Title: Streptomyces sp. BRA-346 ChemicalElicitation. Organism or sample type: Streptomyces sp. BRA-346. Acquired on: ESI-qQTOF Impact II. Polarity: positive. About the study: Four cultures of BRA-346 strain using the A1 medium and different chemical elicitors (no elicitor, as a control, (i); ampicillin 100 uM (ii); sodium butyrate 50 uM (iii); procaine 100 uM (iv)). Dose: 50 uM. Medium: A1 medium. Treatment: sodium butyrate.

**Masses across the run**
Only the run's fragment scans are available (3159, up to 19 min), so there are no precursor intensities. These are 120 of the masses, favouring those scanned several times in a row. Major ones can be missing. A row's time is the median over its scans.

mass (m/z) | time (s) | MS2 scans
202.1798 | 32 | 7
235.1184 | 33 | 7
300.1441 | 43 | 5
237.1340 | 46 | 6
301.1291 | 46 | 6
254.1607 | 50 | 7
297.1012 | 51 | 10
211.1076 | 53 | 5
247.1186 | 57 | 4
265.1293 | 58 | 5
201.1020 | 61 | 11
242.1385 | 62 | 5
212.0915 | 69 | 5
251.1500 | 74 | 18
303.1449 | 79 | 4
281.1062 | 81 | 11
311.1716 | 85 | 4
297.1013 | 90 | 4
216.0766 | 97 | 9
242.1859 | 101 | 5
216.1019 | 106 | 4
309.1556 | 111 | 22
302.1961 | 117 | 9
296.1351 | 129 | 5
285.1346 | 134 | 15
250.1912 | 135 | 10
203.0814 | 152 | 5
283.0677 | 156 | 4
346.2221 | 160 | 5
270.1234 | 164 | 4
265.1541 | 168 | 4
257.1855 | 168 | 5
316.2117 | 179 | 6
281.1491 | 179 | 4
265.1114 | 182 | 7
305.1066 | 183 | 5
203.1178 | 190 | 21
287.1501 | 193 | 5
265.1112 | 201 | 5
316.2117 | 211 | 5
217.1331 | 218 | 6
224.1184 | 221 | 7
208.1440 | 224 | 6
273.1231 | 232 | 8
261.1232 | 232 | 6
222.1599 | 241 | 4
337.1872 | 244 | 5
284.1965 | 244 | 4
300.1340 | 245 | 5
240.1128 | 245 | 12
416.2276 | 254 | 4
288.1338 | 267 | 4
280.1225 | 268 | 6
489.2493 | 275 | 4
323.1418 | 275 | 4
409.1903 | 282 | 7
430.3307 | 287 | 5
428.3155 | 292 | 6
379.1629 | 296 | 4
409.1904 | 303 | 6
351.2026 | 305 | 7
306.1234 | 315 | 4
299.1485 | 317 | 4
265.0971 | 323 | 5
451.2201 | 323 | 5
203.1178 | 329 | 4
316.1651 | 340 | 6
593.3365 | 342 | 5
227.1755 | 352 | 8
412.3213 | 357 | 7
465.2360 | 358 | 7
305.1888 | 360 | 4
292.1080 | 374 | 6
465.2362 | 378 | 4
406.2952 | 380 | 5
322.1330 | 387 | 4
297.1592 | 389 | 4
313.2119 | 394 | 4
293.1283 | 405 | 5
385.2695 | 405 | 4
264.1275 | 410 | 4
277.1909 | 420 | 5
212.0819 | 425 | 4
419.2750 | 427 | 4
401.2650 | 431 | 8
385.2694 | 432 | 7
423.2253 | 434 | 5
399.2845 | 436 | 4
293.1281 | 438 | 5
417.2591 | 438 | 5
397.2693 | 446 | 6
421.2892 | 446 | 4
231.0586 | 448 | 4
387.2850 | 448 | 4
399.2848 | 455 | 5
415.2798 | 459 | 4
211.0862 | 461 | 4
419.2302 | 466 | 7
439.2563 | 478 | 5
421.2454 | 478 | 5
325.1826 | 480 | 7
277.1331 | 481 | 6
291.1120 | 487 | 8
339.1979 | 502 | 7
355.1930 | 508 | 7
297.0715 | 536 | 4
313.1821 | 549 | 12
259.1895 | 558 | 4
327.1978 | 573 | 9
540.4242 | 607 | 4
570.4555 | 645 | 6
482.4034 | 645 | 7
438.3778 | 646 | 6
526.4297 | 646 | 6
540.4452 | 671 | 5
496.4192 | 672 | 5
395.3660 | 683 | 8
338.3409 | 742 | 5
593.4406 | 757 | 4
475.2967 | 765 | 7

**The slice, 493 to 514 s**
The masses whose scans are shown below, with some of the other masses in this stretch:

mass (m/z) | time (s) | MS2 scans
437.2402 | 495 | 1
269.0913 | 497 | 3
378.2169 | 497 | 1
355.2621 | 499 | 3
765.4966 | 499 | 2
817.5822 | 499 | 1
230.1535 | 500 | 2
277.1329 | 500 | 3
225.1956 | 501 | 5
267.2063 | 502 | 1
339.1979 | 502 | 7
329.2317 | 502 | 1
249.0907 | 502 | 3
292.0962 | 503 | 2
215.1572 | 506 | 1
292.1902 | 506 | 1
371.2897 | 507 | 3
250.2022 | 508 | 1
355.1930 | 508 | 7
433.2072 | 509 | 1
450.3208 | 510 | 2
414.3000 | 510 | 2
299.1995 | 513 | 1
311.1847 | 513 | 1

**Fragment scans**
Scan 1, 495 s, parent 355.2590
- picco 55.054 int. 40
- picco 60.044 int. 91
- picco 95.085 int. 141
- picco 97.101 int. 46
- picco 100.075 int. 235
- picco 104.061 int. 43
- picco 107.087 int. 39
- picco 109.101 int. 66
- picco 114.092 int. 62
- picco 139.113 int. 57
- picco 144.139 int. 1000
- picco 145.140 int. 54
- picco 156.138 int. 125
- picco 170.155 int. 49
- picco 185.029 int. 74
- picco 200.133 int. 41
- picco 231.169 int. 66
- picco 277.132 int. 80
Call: Ion formula probably C19H35N2O4+. (p = 0.89).
Peak formulas, by exact mass:
60.044 = C2H6NO+
95.085 = C7H11+
97.101 = C7H13+
100.075 = C5H10NO+
109.101 = C8H13+
139.113 = C9H15O+
144.139 = C8H18NO+
156.138 = C9H18NO+ loss of C10H17NO3
170.155 = C10H20NO+ loss of C9H15NO3
231.169 = C11H23N2O3+ loss of C8H12O

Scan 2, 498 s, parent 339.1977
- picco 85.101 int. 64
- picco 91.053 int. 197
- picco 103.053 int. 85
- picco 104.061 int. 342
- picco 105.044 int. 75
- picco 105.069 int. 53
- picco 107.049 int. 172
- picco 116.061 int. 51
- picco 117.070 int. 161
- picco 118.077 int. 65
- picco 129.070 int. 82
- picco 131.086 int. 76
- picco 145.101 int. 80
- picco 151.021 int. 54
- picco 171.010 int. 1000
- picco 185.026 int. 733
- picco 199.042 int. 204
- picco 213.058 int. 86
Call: Tentative formulas, best first: C19H31O3S+, score 0.76. Assuming C19H31O3S+: fragment formulas: 213.058 C10H13O3S+, 199.042 C9H11O3S+, 185.026 C8H9O3S+, 171.010 C7H7O3S+, 151.021 C8H7OS+, 145.101 C11H13+, 131.086 C10H11+, 129.070 C10H9+, 117.070 C9H9+, 107.049 C7H7O+, 105.069 C8H9+, 103.053 C8H7+, 91.053 C7H7+, 85.101 C6H13+. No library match.

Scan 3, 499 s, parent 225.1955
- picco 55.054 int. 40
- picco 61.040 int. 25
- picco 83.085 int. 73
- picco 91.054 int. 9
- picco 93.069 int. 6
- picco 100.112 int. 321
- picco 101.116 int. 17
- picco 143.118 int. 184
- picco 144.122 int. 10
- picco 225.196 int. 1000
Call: Best structure, with high confidence: Dicyclohexylurea, O=C(NC1CCCCC1)NC1CCCCC1 (C13H24N2O, [M+H]+). (p = 0.98).
Possible structures for C13H24N2O [M+H]+ (probability):
Dicyclohexylurea, O=C(NC1CCCCC1)NC1CCCCC1 (98%)
other (2%)
Peak formulas, by exact mass:
55.054 = C4H7+ loss of C9H18N2O
83.085 = C6H11+ (*C1CCCCC1)
100.112 = C6H14N+ (*NC1CCCCC1)
143.118 = C7H15N2O+ (*NC(=O)NC1CCCCC1)
225.196 = C13H25N2O+ (precursor)

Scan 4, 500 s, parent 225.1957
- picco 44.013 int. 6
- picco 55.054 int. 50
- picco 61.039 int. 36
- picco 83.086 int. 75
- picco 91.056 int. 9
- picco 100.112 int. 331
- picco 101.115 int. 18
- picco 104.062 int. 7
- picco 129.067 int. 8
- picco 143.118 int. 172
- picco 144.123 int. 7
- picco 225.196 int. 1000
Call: Best structure, with high confidence: Dicyclohexylurea, O=C(NC1CCCCC1)NC1CCCCC1 (C13H24N2O, [M+H]+). (p = 0.98).
Possible structures for C13H24N2O [M+H]+ (probability):
Dicyclohexylurea, O=C(NC1CCCCC1)NC1CCCCC1 (98%)
other (2%)
Peak formulas, by exact mass:
55.054 = C4H7+ loss of C9H18N2O
83.086 = C6H11+ (*C1CCCCC1)
100.112 = C6H14N+ (*NC1CCCCC1)
143.118 = C7H15N2O+ (*NC(=O)NC1CCCCC1)
225.196 = C13H25N2O+ (precursor)

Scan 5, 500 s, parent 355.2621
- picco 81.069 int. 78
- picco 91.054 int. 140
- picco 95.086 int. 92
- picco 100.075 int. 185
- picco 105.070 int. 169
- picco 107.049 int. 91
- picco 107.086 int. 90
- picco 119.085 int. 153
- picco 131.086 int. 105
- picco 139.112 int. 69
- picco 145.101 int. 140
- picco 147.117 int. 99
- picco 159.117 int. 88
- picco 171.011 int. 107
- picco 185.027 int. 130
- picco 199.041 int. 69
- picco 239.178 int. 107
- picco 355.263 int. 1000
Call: Composition C24H35O2+; not identified further. (p = 0.96).
Possible structures for C24H38O4 [M+H-2H2O]+ (probability):
Apocholic acid, CC(CCC(=O)O)C1CCC2=C3CCC4CC(O)CCC4(C)C3CC(O)C21C (12%)
other (88%)
Peak formulas, by exact mass:
81.069 = C6H9+
91.054 = C7H7+
95.086 = C7H11+
105.070 = C8H9+
107.049 = C7H7O+
107.086 = C8H11+
119.085 = C9H11+
131.086 = C10H11+
139.112 = C9H15O+
145.101 = C11H13+
147.117 = C11H15+
159.117 = C12H15+ loss of C12H20O2
239.178 = C18H23+ loss of C6H12O2
355.263 = C24H35O2+ (precursor)

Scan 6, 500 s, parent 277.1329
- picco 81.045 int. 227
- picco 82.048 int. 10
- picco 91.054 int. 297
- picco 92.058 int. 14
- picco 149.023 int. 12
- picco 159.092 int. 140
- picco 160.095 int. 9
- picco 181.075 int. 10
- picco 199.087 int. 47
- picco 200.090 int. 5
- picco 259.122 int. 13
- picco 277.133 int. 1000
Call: Composition C18H17N2O+; not identified further. (p = 0.99).
Peak formulas, by exact mass:
81.045 = C4H5N2+ loss of C14H12O
91.054 = C7H7+ loss of C11H10N2O
159.092 = C10H11N2+ loss of C8H6O
199.087 = C12H11N2O+ loss of C6H6
259.122 = C18H15N2+ loss of H2O
277.133 = C18H17N2O+ (precursor)

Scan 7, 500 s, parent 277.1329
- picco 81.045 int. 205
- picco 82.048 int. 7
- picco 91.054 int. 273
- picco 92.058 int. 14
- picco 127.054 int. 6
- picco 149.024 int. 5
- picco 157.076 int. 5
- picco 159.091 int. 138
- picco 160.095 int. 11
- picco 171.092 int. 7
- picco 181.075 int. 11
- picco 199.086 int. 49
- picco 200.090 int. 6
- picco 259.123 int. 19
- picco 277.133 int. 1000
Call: Composition C18H17N2O+; not identified further. (p = 0.99).
Peak formulas, by exact mass:
81.045 = C4H5N2+ loss of C14H12O
91.054 = C7H7+ loss of C11H10N2O
159.091 = C10H11N2+ loss of C8H6O
181.075 = C12H9N2+ loss of C6H8O
199.086 = C12H11N2O+ loss of C6H6
259.123 = C18H15N2+ loss of H2O
277.133 = C18H17N2O+ (precursor)

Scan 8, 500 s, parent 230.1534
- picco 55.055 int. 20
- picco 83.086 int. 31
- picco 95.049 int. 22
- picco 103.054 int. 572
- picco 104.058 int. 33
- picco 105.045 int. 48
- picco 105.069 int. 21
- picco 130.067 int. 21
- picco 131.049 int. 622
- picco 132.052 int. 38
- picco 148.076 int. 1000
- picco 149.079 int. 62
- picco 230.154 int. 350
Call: C15H20NO+; most likely C15H19NO as [M+H]+. No structure assigned. (p = 0.99).
Possible structures for C15H19NO [M+H]+ (probability):
N-cyclohexyl-3-phenylprop-2-enamide, O=C(C=Cc1ccccc1)NC1CCCCC1 (38%)
other (62%)
Peak formulas, by exact mass:
103.054 = C8H7+ loss of C7H13NO
131.049 = C9H7O+ loss of C6H13N
148.076 = C9H10NO+ loss of C6H10
230.154 = C15H20NO+ (precursor)

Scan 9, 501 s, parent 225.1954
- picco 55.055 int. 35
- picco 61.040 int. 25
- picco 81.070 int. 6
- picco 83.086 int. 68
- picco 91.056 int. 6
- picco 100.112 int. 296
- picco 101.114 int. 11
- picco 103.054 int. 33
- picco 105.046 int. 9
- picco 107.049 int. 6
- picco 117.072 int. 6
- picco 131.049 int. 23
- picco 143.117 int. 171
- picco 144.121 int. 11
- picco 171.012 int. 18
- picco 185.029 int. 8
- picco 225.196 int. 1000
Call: Best structure, with high confidence: Dicyclohexylurea, O=C(NC1CCCCC1)NC1CCCCC1 (C13H24N2O, [M+H]+). (p = 0.96).
Possible structures for C13H24N2O [M+H]+ (probability):
Dicyclohexylurea, O=C(NC1CCCCC1)NC1CCCCC1 (96%)
other (4%)
Peak formulas, by exact mass:
55.055 = C4H7+ loss of C9H18N2O
83.086 = C6H11+ (*C1CCCCC1)
100.112 = C6H14N+ (*NC1CCCCC1)
103.054 = C8H7+
143.117 = C7H15N2O+ (*NC(=O)NC1CCCCC1)
225.196 = C13H25N2O+ (precursor)

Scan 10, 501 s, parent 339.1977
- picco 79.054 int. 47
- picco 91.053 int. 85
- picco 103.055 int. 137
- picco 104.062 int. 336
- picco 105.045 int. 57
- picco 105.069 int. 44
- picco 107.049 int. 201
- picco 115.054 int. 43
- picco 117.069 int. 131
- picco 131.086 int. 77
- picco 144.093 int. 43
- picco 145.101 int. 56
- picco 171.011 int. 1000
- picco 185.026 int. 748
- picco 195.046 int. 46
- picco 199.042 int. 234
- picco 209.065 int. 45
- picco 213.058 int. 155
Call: Fragments with one fitting formula: 145.101 C11H13+, 131.086 C10H11+, 105.045 C6H5N2+, 103.055 C8H7+, 91.053 C7H7+. Tentative formulas, best first: C19H31O3S+, score 0.25. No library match.

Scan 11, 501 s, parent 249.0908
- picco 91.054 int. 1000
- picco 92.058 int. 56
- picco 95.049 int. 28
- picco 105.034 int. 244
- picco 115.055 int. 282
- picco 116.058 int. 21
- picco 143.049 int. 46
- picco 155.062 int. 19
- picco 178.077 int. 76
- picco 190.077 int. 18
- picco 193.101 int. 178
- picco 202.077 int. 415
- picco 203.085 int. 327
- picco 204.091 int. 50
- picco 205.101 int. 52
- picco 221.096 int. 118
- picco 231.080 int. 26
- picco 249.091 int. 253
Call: Composition C17H13O2+; not identified further. (p = 1.00).
Peak formulas, by exact mass:
91.054 = C7H7+ loss of C10H6O2
105.034 = C7H5O+ loss of C10H8O
115.055 = C9H7+ loss of C8H6O2
143.049 = C10H7O+ loss of C7H6O
193.101 = C15H13+ loss of C2O2
202.077 = C16H10+•
203.085 = C16H11+ loss of CH2O2
205.101 = C16H13+ loss of CO2
221.096 = C16H13O+ loss of CO
249.091 = C17H13O2+ (precursor)

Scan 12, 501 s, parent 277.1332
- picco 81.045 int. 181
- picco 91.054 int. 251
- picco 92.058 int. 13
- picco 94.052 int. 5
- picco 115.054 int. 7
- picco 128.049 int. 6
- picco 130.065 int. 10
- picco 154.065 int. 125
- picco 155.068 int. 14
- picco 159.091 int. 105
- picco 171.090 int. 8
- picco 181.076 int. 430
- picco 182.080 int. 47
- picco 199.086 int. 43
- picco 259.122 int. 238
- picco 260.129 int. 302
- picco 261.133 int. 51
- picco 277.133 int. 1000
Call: Composition C18H17N2O+; not identified further. (p = 0.95).
Peak formulas, by exact mass:
81.045 = C4H5N2+ loss of C14H12O
91.054 = C7H7+ loss of C11H10N2O
154.065 = C11H8N+ loss of C7H9NO
159.091 = C10H11N2+ loss of C8H6O
181.076 = C12H9N2+ loss of C6H8O
199.086 = C12H11N2O+ loss of C6H6
259.122 = C18H15N2+ loss of H2O
260.129 = C18H16N2+•
277.133 = C18H17N2O+ (precursor)

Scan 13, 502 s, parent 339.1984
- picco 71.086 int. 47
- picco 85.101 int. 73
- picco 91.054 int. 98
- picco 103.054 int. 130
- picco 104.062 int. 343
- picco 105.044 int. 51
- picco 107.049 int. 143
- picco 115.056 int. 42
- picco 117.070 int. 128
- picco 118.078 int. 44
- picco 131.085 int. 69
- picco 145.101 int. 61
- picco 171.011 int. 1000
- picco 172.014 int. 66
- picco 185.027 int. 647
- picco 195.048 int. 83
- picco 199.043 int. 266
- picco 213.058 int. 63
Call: Fragments with one fitting formula: 145.101 C11H13+, 131.085 C10H11+, 117.070 C9H9+, 107.049 C7H7O+, 105.044 C6H5N2+, 103.054 C8H7+, 91.054 C7H7+, 85.101 C6H13+. Tentative formulas, best first: C19H31O3S+, score 0.39. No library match.

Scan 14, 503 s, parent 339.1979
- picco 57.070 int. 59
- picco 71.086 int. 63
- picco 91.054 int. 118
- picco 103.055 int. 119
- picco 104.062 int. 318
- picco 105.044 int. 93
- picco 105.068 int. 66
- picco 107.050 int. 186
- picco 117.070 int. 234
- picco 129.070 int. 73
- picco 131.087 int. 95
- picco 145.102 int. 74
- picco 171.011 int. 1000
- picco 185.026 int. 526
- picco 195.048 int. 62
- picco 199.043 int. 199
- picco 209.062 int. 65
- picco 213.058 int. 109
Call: Fragments with one fitting formula: 145.102 C11H13+, 129.070 C10H9+, 117.070 C9H9+, 107.050 C7H7O+, 105.044 C6H5N2+, 91.054 C7H7+, 71.086 C5H11+, 57.070 C4H9+. Tentative formulas, best first: C19H31O3S+, score 0.26. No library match.

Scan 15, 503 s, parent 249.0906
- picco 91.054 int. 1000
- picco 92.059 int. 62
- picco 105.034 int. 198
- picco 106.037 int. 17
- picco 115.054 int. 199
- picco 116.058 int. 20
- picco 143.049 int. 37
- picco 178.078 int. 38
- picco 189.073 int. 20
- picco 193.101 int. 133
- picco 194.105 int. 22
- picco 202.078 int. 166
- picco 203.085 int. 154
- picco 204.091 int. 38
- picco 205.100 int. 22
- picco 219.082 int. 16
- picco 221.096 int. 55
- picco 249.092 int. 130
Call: Composition C17H13O2+; not identified further. (p = 1.00).
Possible structures (probability):
5-benzylidene-4-phenylfuran-2-one, O=C1C=C(c2ccccc2)C(=Cc2ccccc2)O1 as [M+H]+ (10%)
5-phenyl-3-(phenylmethylene)furan-2(3H)-one, O=C1OC(c2ccccc2)=CC1=Cc1ccccc1 as [M+H]+ (9%)
5-benzylidene-3-phenylfuran-2-one, O=C1OC(=Cc2ccccc2)C=C1c1ccccc1 as [M+H]+ (5%)
microperfuranone, O=C1OC(O)C(Cc2ccccc2)=C1c1ccccc1 as [M+H-H2O]+ (3%)
other (73%)
Peak formulas, by exact mass:
91.054 = C7H7+ loss of C10H6O2
105.034 = C7H5O+ loss of C10H8O
115.054 = C9H7+ loss of C8H6O2
193.101 = C15H13+ loss of C2O2
202.078 = C16H10+•
203.085 = C16H11+ loss of CH2O2
221.096 = C16H13O+ loss of CO
249.092 = C17H13O2+ (precursor)

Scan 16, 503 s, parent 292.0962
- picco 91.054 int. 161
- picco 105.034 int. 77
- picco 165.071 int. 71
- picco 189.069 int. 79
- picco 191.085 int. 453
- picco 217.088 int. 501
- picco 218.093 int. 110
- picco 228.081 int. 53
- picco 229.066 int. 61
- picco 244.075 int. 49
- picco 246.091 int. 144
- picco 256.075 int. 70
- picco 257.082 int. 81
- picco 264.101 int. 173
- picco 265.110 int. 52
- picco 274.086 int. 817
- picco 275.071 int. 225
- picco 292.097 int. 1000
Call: C18H14NO3+; most likely C18H13NO3 as [M+H]+. No structure assigned. (p = 0.97).
Peak formulas, by exact mass:
91.054 = C7H7+
105.034 = C7H5O+ loss of C11H9NO2
189.069 = C15H9+ loss of C3H5NO3
191.085 = C15H11+ loss of C3H3NO3
217.088 = C16H11N+•
228.081 = C17H10N+ loss of CH2O2 + H2O
229.066 = C17H9O+ loss of CH5NO2
244.075 = C17H10NO+ loss of CH4O2
246.091 = C17H12NO+ loss of CH2O2
256.075 = C18H10NO+ loss of 2 H2O
264.101 = C17H14NO2+ loss of CO
274.086 = C18H12NO2+ loss of H2O
275.071 = C18H11O3+ loss of NH3
292.097 = C18H14NO3+ (precursor)

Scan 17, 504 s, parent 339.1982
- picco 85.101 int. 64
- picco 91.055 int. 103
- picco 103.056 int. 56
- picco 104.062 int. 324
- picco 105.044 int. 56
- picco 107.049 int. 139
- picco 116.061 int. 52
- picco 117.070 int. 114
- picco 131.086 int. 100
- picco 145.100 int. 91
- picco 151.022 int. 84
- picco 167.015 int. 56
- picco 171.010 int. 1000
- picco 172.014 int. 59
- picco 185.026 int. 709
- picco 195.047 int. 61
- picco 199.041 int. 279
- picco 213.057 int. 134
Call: Tentative formulas, best first: C19H31O3S+, score 0.84. Assuming C19H31O3S+: peaks explained: 213.057 C10H13O3S+, 199.041 C9H11O3S+, 195.047 C10H11O2S+, 185.026 C8H9O3S+, 171.010 C7H7O3S+, 167.015 C8H7O2S+, 151.022 C8H7OS+, 145.100 C11H13+, 131.086 C10H11+, 117.070 C9H9+, 107.049 C7H7O+, 91.055 C7H7+, 85.101 C6H13+. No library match.

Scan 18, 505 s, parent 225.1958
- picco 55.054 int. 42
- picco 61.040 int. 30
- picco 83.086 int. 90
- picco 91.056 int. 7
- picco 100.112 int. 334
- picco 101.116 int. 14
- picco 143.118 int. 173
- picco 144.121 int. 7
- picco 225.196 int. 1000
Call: Best structure, with high confidence: Dicyclohexylurea, O=C(NC1CCCCC1)NC1CCCCC1 (C13H24N2O, [M+H]+). (p = 0.99). Likely class: Organic carbonic acids and derivatives.
Possible structures for C13H24N2O [M+H]+ (probability):
Dicyclohexylurea, O=C(NC1CCCCC1)NC1CCCCC1 (99%)
other (1%)
Peak formulas, by exact mass:
55.054 = C4H7+ loss of C9H18N2O
83.086 = C6H11+ (*C1CCCCC1)
100.112 = C6H14N+ (*NC1CCCCC1)
143.118 = C7H15N2O+ (*NC(=O)NC1CCCCC1)
225.196 = C13H25N2O+ (precursor)

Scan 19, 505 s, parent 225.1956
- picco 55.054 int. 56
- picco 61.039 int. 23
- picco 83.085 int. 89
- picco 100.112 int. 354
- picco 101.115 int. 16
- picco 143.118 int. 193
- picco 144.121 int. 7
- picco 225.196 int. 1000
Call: Best structure, with high confidence: Dicyclohexylurea, O=C(NC1CCCCC1)NC1CCCCC1 (C13H24N2O, [M+H]+). (p = 0.98).
Possible structures for C13H24N2O [M+H]+ (probability):
Dicyclohexylurea, O=C(NC1CCCCC1)NC1CCCCC1 (98%)
other (2%)
Peak formulas, by exact mass:
55.054 = C4H7+ loss of C9H18N2O
83.085 = C6H11+ (*C1CCCCC1)
100.112 = C6H14N+ (*NC1CCCCC1)
143.118 = C7H15N2O+ (*NC(=O)NC1CCCCC1)
225.196 = C13H25N2O+ (precursor)

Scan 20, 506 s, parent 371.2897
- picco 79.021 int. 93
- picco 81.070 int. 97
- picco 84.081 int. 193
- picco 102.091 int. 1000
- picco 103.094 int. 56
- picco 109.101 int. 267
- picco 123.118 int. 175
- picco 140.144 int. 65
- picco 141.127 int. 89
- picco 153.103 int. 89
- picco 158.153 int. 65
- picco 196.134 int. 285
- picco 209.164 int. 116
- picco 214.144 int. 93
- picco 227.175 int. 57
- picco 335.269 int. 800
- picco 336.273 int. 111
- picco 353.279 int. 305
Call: C20H39N2O4+; most likely C20H38N2O4 as [M+H]+. No structure assigned. (p = 0.89).
Peak formulas, by exact mass:
81.070 = C6H9+
84.081 = C5H10N+
102.091 = C5H12NO+
109.101 = C8H13+
123.118 = C9H15+
140.144 = C9H18N+
141.127 = C9H17O+
153.103 = C8H13N2O+
158.153 = C9H20NO+
196.134 = C11H18NO2+ loss of C9H21NO2
209.164 = C12H21N2O+ loss of C8H18O3
214.144 = C11H20NO3+ loss of C9H19NO
227.175 = C12H23N2O2+ loss of C8H16O2
335.269 = C20H35N2O2+ loss of 2 H2O
353.279 = C20H37N2O3+ loss of H2O

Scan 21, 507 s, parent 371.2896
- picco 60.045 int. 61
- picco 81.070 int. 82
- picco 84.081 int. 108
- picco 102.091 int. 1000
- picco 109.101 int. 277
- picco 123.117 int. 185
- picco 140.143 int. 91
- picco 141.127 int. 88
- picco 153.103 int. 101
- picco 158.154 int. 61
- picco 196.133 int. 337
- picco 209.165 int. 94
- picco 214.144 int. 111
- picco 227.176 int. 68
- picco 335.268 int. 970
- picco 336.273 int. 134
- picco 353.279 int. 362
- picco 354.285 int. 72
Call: C20H39N2O4+; most likely C20H38N2O4 as [M+H]+. No structure assigned. (p = 0.89).
Peak formulas, by exact mass:
60.045 = C2H6NO+
81.070 = C6H9+
84.081 = C5H10N+
102.091 = C5H12NO+
109.101 = C8H13+
123.117 = C9H15+
140.143 = C9H18N+
141.127 = C9H17O+
153.103 = C8H13N2O+
158.154 = C9H20NO+
196.133 = C11H18NO2+ loss of C9H21NO2
209.165 = C12H21N2O+ loss of C8H18O3
214.144 = C11H20NO3+ loss of C9H19NO
227.176 = C12H23N2O2+ loss of C8H16O2
335.268 = C20H35N2O2+ loss of 2 H2O
353.279 = C20H37N2O3+ loss of H2O

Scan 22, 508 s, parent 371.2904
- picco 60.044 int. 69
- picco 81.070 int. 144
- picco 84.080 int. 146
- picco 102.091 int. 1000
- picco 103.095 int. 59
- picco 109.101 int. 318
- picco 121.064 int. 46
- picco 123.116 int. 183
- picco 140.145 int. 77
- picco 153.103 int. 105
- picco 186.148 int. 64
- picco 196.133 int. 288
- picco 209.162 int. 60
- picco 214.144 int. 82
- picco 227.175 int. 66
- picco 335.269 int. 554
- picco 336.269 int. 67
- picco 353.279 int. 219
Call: C20H39N2O4+; most likely C20H38N2O4 as [M+H]+. No structure assigned. (p = 0.88).
Peak formulas, by exact mass:
60.044 = C2H6NO+
81.070 = C6H9+
84.080 = C5H10N+
102.091 = C5H12NO+
109.101 = C8H13+
121.064 = C8H9O+
123.116 = C9H15+
153.103 = C8H13N2O+
186.148 = C10H20NO2+ loss of C10H19NO2
196.133 = C11H18NO2+ loss of C9H21NO2
214.144 = C11H20NO3+ loss of C9H19NO
227.175 = C12H23N2O2+ loss of C8H16O2
335.269 = C20H35N2O2+ loss of 2 H2O
353.279 = C20H37N2O3+ loss of H2O

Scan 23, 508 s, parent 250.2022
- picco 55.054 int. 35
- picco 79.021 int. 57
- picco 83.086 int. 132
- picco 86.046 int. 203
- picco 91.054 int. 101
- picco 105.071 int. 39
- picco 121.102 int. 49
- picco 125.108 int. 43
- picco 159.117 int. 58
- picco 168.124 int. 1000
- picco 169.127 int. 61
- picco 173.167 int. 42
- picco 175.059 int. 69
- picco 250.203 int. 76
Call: Tentative formulas, best first: C13H24N5+, score 0.77. The first would be C13H23N5 as [M+H]+. Assuming C13H24N5+: fragment formulas: 168.124 C7H14N5+, 125.108 C7H13N2+, 121.102 C9H13+, 91.054 C7H7+, 83.086 C6H11+. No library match.

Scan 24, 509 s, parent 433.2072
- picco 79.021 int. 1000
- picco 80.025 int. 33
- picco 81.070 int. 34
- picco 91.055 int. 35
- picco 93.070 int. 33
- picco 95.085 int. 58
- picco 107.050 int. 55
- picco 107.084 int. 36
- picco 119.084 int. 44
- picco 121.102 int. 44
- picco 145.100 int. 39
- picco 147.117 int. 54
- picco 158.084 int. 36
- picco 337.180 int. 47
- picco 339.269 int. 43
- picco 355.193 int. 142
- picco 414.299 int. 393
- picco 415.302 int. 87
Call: Fragments with one fitting formula: 147.117 C11H15+, 107.050 C7H7O+, 95.085 C7H11+. Formula: undetermined. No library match.

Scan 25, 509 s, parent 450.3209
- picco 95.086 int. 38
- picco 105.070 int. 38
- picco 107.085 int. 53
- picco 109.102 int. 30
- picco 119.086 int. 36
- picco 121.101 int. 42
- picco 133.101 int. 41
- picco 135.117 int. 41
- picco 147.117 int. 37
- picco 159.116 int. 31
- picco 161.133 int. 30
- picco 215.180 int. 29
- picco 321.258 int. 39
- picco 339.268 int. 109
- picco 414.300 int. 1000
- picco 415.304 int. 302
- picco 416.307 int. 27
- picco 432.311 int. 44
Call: [M+H]+ of C26H43NO5: Glycoursodeoxycholic acid, CC(CCC(=O)NCC(=O)O)C1CCC2C3C(O)CC4CC(O)CCC4(C)C3CCC12C, or an isomer much like it. (p = 0.97).
Peak formulas, by exact mass:
107.085 = C8H11+
121.101 = C9H13+
133.101 = C10H13+
135.117 = C10H15+
339.268 = C24H35O+
414.300 = C26H40NO3+ loss of 2 H2O
432.311 = C26H42NO4+ loss of H2O

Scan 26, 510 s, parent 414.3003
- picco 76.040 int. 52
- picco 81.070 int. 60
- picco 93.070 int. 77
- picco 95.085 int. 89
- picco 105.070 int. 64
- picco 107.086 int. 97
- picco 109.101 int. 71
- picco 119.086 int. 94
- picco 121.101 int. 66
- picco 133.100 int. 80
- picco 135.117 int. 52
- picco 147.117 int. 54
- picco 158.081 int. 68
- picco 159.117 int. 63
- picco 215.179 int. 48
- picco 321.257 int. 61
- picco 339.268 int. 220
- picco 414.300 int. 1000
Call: Elutes with scan 25, and the two masses fit one molecule, C26H43NO5, as [M+H]+ there and [M+H-2H2O]+ here. So this ion is probably C26H40NO3+.
Peak formulas, by exact mass:
76.040 = C2H6NO2+
81.070 = C6H9+
93.070 = C7H9+
95.085 = C7H11+
105.070 = C8H9+
107.086 = C8H11+
109.101 = C8H13+
119.086 = C9H11+
121.101 = C9H13+
135.117 = C10H15+
147.117 = C11H15+
158.081 = C7H12NO3+
159.117 = C12H15+
215.179 = C16H23+ loss of C10H17NO3
321.257 = C24H33+ loss of C2H7NO3
339.268 = C24H35O+ loss of C2H5NO2
414.300 = C26H40NO3+ (precursor)

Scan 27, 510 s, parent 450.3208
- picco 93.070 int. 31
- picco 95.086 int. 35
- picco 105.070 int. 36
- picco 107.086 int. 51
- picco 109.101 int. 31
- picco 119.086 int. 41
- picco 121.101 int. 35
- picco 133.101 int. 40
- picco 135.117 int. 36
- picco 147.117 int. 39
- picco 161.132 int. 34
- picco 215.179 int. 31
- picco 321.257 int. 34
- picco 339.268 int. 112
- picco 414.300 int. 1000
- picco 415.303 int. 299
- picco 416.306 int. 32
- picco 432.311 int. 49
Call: [M+H]+ of C26H43NO5: Glycoursodeoxycholic acid, CC(CCC(=O)NCC(=O)O)C1CCC2C3C(O)CC4CC(O)CCC4(C)C3CCC12C, or an isomer much like it. (p = 0.97).
Peak formulas, by exact mass:
107.086 = C8H11+
119.086 = C9H11+
339.268 = C24H35O+
414.300 = C26H40NO3+ loss of 2 H2O
432.311 = C26H42NO4+ loss of H2O

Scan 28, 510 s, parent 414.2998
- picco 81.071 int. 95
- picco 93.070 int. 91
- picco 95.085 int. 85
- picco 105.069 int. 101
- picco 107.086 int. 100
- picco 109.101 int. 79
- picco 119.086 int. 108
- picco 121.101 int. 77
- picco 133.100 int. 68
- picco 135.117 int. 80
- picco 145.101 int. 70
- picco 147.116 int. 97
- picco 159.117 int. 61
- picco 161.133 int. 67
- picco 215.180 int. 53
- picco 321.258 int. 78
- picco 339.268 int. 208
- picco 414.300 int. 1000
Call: Appears at about the same time as scan 25, and the two masses fit one molecule, C26H43NO5, as [M+H]+ there and [M+H-2H2O]+ here. The ion is then C26H40NO3+.
Peak formulas, by exact mass:
81.071 = C6H9+
93.070 = C7H9+
95.085 = C7H11+
105.069 = C8H9+
107.086 = C8H11+
109.101 = C8H13+
119.086 = C9H11+
121.101 = C9H13+
133.100 = C10H13+
135.117 = C10H15+
145.101 = C11H13+
147.116 = C11H15+
159.117 = C12H15+
161.133 = C12H17+
215.180 = C16H23+ loss of C10H17NO3
321.258 = C24H33+ loss of C2H7NO3
339.268 = C24H35O+ loss of C2H5NO2
414.300 = C26H40NO3+ (precursor)

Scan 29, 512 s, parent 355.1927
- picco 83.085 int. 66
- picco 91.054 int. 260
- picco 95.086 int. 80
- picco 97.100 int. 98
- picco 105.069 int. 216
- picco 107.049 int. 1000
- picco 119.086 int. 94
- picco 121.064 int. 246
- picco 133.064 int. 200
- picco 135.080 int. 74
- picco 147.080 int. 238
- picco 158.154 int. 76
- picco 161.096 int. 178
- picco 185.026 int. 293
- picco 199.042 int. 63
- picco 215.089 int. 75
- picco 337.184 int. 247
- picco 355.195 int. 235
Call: Ion formula probably C19H31O4S+. (p = 0.63).
Peak formulas, by exact mass:
83.085 = C6H11+
91.054 = C7H7+
95.086 = C7H11+
97.100 = C7H13+
105.069 = C8H9+
107.049 = C7H7O+
119.086 = C9H11+
121.064 = C8H9O+
133.064 = C9H9O+
135.080 = C9H11O+
147.080 = C10H11O+
161.096 = C11H13O+ loss of C8H18O3S
185.026 = C8H9O3S+ loss of C11H22O
199.042 = C9H11O3S+ loss of C10H20O
337.184 = C19H29O3S+ loss of H2O
355.195 = C19H31O4S+ (precursor)

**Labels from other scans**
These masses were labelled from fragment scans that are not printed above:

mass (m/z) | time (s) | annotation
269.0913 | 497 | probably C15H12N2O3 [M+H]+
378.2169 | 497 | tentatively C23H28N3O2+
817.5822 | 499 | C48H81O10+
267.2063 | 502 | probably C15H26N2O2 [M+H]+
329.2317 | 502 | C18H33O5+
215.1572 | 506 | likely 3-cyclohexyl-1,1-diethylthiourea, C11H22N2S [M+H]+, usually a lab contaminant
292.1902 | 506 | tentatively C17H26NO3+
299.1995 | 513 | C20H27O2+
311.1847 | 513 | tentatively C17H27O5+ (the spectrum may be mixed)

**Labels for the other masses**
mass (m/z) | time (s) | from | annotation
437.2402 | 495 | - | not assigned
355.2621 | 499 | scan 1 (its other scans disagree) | tentatively C19H35N2O4+
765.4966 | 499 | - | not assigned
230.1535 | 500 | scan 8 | probably C15H19NO [M+H]+
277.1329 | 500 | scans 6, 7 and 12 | C18H17N2O+
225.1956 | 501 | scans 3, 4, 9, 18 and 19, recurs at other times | Dicyclohexylurea, C13H24N2O [M+H]+, usually a lab contaminant (perhaps background, or a peak's tail)
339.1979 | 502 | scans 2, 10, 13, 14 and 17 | not assigned
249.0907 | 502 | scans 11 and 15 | C17H13O2+
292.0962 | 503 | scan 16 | probably C18H13NO3 [M+H]+
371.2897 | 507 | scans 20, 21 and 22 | probably C20H38N2O4 [M+H]+
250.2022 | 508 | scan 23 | not assigned
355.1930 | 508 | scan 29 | tentatively C19H31O4S+
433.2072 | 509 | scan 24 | not assigned
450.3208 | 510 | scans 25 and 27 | Glycoursodeoxycholic acid or an isomer, C26H43NO5 [M+H]+
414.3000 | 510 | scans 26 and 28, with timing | probably [M+H-2H2O]+ of the molecule that gives 450.3208 (Glycoursodeoxycholic acid or an isomer)

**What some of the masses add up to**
- At 510 s, 2 masses probably come from one molecule, Glycoursodeoxycholic acid or an isomer (C26H43NO5): 450.3208 [M+H]+ and 414.3000 [M+H-2H2O]+.